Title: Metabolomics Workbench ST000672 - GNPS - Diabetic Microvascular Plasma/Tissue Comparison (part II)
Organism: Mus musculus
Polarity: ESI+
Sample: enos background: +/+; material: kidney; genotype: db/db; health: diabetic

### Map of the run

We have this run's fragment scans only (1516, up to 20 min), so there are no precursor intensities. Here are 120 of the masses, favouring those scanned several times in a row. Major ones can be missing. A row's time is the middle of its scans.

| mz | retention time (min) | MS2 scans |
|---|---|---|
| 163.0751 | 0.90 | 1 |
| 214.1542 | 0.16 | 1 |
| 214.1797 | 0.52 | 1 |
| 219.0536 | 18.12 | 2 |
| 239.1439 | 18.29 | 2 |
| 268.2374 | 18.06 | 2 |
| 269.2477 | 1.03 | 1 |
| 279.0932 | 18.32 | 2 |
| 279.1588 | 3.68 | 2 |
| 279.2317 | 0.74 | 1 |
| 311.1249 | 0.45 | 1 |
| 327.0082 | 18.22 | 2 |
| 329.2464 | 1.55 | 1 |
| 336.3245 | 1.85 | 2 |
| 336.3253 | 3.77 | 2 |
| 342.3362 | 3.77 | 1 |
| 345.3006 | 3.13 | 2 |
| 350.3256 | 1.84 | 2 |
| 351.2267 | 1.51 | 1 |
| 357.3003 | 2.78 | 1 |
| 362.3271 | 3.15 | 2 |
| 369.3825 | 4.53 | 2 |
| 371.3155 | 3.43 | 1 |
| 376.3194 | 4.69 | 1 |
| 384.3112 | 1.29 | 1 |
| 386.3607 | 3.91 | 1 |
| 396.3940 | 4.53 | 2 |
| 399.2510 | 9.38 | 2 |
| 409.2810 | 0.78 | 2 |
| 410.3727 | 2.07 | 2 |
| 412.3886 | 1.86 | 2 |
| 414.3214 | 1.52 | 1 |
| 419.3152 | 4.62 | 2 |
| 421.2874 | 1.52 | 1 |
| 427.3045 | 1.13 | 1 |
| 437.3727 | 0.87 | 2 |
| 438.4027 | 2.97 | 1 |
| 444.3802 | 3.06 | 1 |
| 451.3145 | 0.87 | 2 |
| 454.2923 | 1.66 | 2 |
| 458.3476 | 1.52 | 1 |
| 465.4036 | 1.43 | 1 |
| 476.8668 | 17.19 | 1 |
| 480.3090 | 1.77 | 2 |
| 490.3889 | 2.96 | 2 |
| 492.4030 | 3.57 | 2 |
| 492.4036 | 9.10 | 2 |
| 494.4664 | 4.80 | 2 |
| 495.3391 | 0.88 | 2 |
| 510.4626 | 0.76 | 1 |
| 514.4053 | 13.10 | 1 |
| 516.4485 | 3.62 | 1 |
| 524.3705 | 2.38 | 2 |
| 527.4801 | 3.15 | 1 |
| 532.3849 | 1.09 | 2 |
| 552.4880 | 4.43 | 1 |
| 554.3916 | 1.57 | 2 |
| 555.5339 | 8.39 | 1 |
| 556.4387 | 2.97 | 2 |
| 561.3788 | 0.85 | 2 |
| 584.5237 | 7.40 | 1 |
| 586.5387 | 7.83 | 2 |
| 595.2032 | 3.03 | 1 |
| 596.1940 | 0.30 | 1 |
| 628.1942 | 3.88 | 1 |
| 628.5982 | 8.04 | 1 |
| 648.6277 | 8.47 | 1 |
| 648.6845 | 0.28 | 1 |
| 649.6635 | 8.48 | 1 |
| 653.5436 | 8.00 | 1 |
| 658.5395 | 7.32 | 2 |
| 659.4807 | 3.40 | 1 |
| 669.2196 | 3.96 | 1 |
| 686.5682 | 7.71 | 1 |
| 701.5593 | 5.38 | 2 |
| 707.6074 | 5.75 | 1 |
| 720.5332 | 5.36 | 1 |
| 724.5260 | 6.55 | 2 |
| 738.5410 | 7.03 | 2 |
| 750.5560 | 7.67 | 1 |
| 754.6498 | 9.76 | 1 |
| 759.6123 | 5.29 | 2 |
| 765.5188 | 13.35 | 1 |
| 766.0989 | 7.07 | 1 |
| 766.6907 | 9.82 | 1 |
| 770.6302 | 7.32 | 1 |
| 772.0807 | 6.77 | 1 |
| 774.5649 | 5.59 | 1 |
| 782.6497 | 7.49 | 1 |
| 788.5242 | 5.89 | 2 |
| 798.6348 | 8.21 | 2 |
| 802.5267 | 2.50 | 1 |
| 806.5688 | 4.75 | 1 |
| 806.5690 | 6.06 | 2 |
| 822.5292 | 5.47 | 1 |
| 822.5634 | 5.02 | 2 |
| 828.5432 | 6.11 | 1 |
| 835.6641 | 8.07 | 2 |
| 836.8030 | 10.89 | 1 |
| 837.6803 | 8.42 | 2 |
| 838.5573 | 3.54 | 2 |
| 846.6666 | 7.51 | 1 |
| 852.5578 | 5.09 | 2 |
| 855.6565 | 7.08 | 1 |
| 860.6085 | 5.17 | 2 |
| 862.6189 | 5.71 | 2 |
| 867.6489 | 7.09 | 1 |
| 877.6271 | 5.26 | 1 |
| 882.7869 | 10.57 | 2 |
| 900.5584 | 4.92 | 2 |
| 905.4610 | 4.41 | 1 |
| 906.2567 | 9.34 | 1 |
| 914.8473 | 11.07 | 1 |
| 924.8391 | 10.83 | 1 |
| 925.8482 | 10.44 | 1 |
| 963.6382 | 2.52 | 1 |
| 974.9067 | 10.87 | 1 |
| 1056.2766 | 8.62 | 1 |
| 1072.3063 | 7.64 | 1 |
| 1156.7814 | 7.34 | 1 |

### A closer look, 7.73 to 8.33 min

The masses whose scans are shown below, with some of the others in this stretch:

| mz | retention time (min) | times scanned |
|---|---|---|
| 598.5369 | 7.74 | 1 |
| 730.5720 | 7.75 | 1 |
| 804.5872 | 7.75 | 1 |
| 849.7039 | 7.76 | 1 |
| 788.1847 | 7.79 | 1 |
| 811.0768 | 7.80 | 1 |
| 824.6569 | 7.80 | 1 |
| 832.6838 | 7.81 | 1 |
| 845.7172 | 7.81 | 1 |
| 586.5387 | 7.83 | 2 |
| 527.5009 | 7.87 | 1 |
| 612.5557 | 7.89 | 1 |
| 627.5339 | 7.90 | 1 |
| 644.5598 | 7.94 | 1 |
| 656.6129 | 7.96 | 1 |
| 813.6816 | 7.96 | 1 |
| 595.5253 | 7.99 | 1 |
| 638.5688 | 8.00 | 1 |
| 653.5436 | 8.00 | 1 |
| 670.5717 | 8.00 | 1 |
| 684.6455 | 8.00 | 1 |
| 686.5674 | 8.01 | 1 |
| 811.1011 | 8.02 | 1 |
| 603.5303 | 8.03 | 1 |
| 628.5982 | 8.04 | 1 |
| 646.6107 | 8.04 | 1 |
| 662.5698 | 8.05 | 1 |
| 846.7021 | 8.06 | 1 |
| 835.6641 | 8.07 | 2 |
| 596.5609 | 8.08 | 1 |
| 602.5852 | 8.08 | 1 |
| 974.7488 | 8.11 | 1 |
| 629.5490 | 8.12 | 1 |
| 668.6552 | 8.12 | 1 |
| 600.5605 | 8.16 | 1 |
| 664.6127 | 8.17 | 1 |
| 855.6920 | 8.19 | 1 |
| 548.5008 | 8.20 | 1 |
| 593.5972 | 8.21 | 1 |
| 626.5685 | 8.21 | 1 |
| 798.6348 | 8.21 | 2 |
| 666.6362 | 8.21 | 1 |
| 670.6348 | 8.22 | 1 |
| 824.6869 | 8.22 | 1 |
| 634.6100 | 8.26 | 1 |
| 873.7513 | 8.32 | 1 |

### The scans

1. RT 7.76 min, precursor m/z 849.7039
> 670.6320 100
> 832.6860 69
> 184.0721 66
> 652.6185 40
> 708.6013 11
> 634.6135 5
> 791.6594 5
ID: [M+NH4]+ of PC 39:0, C47H94NO8P. Confidence 0.92.
Fragment ions: 832.6860: C47H95NO8P+ | 791.6594: C45H92O8P+ | 634.6135: C41H80NO3+

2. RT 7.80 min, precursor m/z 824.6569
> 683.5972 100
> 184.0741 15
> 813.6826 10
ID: Ion C48H91NO7P+, likely [M+H]+ of C48H90NO7P; structure open. Confidence 0.80.
Fragment ions: 683.5972: C45H79O4+ | 184.0741: C5H15NO4P+

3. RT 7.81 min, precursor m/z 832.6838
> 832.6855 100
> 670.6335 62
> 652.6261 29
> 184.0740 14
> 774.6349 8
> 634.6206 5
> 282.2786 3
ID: Appears at about the same time as scan 1, and the two masses fit one molecule, C47H94NO8P, as [M+NH4]+ there and [M+H]+ here. Going by this scan only: The ion is C47H94NO10+. Confidence 0.99. Class: Sphingolipids.
Fragment ions: 832.6855: C47H94NO10+ (precursor) | 670.6335: C41H84NO5+ | 652.6261: C41H82NO4+ | 282.2786: C18H36NO+

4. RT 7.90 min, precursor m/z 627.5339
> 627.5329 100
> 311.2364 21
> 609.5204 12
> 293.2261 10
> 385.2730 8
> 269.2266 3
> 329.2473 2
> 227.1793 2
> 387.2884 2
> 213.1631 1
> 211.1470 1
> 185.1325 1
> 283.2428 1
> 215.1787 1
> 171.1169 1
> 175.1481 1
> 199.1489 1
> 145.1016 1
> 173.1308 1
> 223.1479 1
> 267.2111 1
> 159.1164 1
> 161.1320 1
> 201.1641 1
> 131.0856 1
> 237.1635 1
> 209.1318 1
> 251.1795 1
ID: The ion is C41H71O4+. Confidence 0.99. Class: Glycerolipids.
Fragment ions: 627.5329: C41H71O4+ (precursor) | 387.2884: C25H39O3+ | 385.2730: C25H37O3+ | 329.2473: C22H33O2+ | 311.2364: C22H31O+ | 293.2261: C22H29+ | 283.2428: C21H31+ | 269.2266: C20H29+ | 267.2111: C20H27+ | 251.1795: C19H23+ | 237.1635: C18H21+ | 227.1793: C17H23+ | 223.1479: C17H19+ | 215.1787: C16H23+ | 213.1631: C16H21+ | 209.1318: C16H17+ | 201.1641: C15H21+ | 199.1489: C15H19+ | 185.1325: C14H17+ | 175.1481: C13H19+ | 171.1169: C13H15+ | 161.1320: C12H17+ | 159.1164: C12H15+ | 145.1016: C11H13+ | 131.0856: C10H11+

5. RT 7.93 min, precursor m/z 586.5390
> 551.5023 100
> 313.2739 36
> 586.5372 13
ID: Ion C35H72NO5+, likely [M+NH4]+ of C35H68O5; structure open. Confidence 0.99. Class: Glycerolipids.
Fragment ions: 586.5372: C35H72NO5+ (precursor) | 551.5023: C35H67O4+ | 313.2739: C19H37O3+

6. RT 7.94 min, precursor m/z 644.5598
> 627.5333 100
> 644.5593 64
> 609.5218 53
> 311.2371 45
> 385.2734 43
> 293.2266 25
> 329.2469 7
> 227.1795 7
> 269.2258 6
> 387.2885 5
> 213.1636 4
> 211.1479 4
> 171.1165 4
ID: Ion formula probably C41H74NO4+.
Fragment ions: 644.5593: C41H74NO4+ (precursor) | 627.5333: C41H71O4+ | 387.2885: C25H39O3+ | 329.2469: C22H33O2+ | 311.2371: C22H31O+ | 293.2266: C22H29+ | 269.2258: C20H29+ | 227.1795: C17H23+ | 213.1636: C16H21+ | 211.1479: C16H19+ | 171.1165: C13H15+

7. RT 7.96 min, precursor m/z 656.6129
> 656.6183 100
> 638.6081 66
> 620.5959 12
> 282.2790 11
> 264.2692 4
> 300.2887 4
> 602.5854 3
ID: A weak lead: Cer 40:0;O4, C40H81NO5, [M+H]+. Confidence 0.54.
Fragment ions: 656.6183: C40H82NO5+ (precursor) | 638.6081: C40H80NO4+ | 620.5959: C40H78NO3+ | 602.5854: C40H76NO2+ | 300.2887: C18H38NO2+ | 282.2790: C18H36NO+ | 264.2692: C18H34N+

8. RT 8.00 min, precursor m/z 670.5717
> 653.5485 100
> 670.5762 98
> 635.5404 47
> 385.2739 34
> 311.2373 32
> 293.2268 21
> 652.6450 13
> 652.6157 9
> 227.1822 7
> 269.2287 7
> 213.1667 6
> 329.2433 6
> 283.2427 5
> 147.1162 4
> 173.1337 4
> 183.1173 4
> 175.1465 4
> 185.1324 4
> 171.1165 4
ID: Ion formula probably C43H76NO4+.
Fragment ions: 670.5762: C43H76NO4+ (precursor) | 653.5485: C43H73O4+ | 635.5404: C43H71O3+ | 385.2739: C25H37O3+ | 311.2373: C22H31O+ | 293.2268: C22H29+ | 283.2427: C21H31+ | 269.2287: C20H29+ | 185.1324: C14H17+ | 183.1173: C14H15+ | 173.1337: C13H17+ | 171.1165: C13H15+ | 147.1162: C11H15+

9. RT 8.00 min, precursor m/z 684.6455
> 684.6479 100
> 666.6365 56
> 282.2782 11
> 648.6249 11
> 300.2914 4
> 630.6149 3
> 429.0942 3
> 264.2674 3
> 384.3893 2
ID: Mass differences fit H2O to 666.6365, 2 H2O to 648.6249.

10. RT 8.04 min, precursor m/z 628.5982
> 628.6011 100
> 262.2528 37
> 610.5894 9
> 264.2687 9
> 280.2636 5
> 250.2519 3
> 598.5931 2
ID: Ion C42H78NO2+, likely [M+H-H2O]+ of C42H79NO3; structure open. Confidence 0.98.
Fragment ions: 628.6011: C42H78NO2+ (precursor) | 598.5931: C41H76NO+ | 280.2636: C18H34NO+ | 264.2687: C18H34N+ | 262.2528: C18H32N+

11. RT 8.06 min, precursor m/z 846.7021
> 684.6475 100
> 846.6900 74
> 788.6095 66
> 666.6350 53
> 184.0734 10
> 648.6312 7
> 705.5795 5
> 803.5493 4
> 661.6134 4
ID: The ion is C48H96NO10+. Confidence 0.99. Class: Sphingolipids.
Fragment ions: 684.6475: C46H84O3+• | 666.6350: C46H82O2+• | 648.6312: C42H82NO3+

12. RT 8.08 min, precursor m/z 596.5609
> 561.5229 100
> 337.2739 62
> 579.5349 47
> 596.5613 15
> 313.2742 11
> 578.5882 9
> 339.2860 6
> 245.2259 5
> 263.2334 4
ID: Ion formula probably C37H74NO4+.
Fragment ions: 596.5613: C37H74NO4+ (precursor) | 579.5349: C37H71O4+ | 561.5229: C37H69O3+ | 313.2742: C19H37O3+ | 245.2259: C18H29+

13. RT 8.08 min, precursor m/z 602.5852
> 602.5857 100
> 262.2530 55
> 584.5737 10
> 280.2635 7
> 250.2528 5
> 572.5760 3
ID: The ion is C40H76NO2+. Confidence 1.00. Class: Fatty Acyls.
Fragment ions: 602.5857: C40H76NO2+ (precursor) | 572.5760: C39H74NO+ | 280.2635: C18H34NO+ | 262.2530: C18H32N+ | 250.2528: C17H32N+

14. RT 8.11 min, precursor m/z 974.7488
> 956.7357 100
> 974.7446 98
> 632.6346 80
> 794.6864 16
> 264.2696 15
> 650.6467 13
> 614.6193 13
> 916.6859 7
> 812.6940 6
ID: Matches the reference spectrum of Hex2Cer 18:1;O2/24:0: C54H103NO13, ion [M+H]+. (dihexosylceramide).
Fragment ions: 974.7446: C54H104NO13+ (precursor) | 794.6864: C48H92NO7+ | 264.2696: C18H34N+

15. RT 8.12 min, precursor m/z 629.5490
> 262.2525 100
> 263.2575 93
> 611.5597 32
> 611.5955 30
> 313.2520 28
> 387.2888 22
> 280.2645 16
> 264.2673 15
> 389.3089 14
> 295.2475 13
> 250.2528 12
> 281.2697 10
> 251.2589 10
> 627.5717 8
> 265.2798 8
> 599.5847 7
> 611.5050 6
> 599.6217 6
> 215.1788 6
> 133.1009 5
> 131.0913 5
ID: The ion is C41H73O4+.

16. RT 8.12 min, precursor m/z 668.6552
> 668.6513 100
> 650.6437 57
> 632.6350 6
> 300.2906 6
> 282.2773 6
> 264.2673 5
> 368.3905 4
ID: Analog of Cer 42:0;O2; mass difference +15.9949, +O. Likely C42H85NO4, observed as [M+H]+. Reads as an extra oxygen (hydroxylated or oxidized form). The scaffold is a hypothesis.
Fragment ions: 668.6513: C42H86NO4+ (precursor) | 650.6437: C42H84NO3+ | 632.6350: C42H82NO2+ | 368.3905: C24H50NO+ | 300.2906: C18H38NO2+

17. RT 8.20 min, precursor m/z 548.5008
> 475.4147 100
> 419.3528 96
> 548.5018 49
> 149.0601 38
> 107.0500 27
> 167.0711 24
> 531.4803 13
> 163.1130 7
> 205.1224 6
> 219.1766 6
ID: [M+NH4]+ of C35H62O3; probably Irganox 1076, CCCCCCCCCCCCCCCCCCOC(=O)CCc1cc(C(C)(C)C)c(O)c(C(C)(C)C)c1 or a near isomer. Confidence 0.87. Class: Fatty Acyls.
Fragment ions: 548.5018: C35H66NO3+ (precursor) | 531.4803: C35H63O3+ | 475.4147: C31H55O3+ | 419.3528: C27H47O3+ | 205.1224: C13H17O2+ | 167.0711: C9H11O3+ | 163.1130: C11H15O+ | 149.0601: C9H9O2+ | 107.0500: C7H7O+
Chance of each structure for C35H62O3 [M+NH4]+: Irganox 1076, CCCCCCCCCCCCCCCCCCOC(=O)CCc1cc(C(C)(C)C)c(O)c(C(C)(C)C)c1: 0.39 | octadecyl 3-(2,3-ditert-butyl-4-hydroxyphenyl)propanoate, CCCCCCCCCCCCCCCCCCOC(=O)CCc1ccc(O)c(C(C)(C)C)c1C(C)(C)C: 0.03 | something else: 0.58

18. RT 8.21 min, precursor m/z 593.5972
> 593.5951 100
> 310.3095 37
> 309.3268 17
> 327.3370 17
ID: Ranked ion formulas (unconfirmed): C38H77N2O2+ 0.90. Top candidate: [M+H]+ of C38H76N2O2. If C38H77N2O2+: peaks explained: 327.3370 C20H43N2O+, 310.3095 C20H40NO+, 309.3268 C20H41N2+.

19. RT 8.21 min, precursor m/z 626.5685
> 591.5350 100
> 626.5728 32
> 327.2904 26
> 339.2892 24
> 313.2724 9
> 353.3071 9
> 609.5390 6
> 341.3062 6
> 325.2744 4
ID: diacylglycerol; DG 35:1; C38H72O5; [M+NH4]+.
Fragment ions: 626.5728: C38H76NO5+ (precursor) | 591.5350: C38H71O4+ | 353.3071: C22H41O3+ | 341.3062: C21H41O3+ | 339.2892: C21H39O3+ | 327.2904: C20H39O3+ | 325.2744: C20H37O3+

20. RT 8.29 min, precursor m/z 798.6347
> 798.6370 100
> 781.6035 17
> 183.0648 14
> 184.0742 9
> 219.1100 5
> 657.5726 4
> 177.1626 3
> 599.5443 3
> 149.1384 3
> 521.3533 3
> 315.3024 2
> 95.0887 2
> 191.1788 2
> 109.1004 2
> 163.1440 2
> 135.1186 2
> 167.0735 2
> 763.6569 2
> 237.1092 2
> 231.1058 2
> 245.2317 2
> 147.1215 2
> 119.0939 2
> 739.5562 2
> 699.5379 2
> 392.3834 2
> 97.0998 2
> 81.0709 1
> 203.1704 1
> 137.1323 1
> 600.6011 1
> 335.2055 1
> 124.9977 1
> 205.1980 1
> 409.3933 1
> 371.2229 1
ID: Lipid: PC O-38:3 (C46H88NO7P, [M+H]+).
Fragment ions: 798.6370: C46H89NO7P+ (precursor) | 371.2229: C23H31O4+ | 231.1058: C17H13N+• | 191.1788: C14H23+ | 184.0742: C5H15NO4P+ | 183.0648: C9H11O4+ | 167.0735: C12H9N+• | 137.1323: C10H17+ | 81.0709: C6H9+

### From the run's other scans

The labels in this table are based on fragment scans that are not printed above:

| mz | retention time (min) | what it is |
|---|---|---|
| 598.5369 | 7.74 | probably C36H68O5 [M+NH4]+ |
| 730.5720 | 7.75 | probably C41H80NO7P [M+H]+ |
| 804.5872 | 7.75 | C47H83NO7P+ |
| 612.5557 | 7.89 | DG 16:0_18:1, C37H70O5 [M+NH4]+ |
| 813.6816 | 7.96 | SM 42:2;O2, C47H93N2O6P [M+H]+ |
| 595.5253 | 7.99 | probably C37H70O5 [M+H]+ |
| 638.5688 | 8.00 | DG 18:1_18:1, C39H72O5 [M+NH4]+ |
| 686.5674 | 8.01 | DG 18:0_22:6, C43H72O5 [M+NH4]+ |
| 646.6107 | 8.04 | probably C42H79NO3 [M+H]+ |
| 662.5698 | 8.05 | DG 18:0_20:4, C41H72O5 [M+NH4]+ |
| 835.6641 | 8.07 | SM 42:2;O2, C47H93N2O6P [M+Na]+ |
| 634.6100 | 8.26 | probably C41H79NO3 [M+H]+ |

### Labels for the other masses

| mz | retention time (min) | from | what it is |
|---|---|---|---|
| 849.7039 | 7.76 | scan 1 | PC 39:0, C47H94NO8P [M+NH4]+ |
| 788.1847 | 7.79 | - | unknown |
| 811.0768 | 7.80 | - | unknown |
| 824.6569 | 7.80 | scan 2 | probably C48H90NO7P [M+H]+ |
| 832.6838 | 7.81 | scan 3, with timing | C47H94NO10+, though it may just be [M+H]+ of the molecule that gives 849.7039 (PC 39:0) |
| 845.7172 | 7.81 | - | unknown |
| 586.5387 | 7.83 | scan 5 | probably C35H68O5 [M+NH4]+ |
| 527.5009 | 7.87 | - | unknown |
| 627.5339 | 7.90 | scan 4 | C41H71O4+ |
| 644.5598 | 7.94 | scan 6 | tentatively C41H74NO4+ |
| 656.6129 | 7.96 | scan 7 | tentatively Cer 40:0;O4, C40H81NO5 [M+H]+ |
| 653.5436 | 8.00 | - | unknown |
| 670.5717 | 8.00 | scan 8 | tentatively C43H76NO4+ |
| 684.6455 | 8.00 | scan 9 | unknown |
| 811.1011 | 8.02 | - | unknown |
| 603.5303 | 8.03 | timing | probably [M+H-H2O]+ of the molecule that gives 638.5688 (DG 18:1_18:1) |
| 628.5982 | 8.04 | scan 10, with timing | probably [M+H-H2O]+ of the molecule that gives 646.6107 (C42H79NO3) |
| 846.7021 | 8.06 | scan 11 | C48H96NO10+ |
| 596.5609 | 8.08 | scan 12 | tentatively C37H74NO4+ |
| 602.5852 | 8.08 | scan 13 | C40H76NO2+ |
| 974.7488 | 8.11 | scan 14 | putatively Hex2Cer 18:1;O2/24:0, C54H103NO13 [M+H]+ |
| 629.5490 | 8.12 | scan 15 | probably C41H73O4+ |
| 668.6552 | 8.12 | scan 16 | probably C42H85NO4 [M+H]+ |
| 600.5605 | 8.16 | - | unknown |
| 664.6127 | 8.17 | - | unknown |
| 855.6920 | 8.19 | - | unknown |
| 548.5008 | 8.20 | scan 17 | likely Irganox 1076 or an isomer, C35H62O3 [M+NH4]+, usually a lab contaminant |
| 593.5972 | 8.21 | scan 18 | unknown |
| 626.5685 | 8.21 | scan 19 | DG 35:1, C38H72O5 [M+NH4]+ |
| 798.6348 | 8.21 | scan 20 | PC O-38:3, C46H88NO7P [M+H]+ |
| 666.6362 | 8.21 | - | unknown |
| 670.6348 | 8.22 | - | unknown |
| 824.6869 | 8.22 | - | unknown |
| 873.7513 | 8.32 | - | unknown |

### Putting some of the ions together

- At 8.00 min, 2 masses probably come from one molecule, DG 18:1_18:1 (C39H72O5): 638.5688 [M+NH4]+ and 603.5303 [M+H-H2O]+.
- At 8.04 min, 2 masses probably come from one molecule, C42H79NO3: 646.6107 [M+H]+ and 628.5982 [M+H-H2O]+.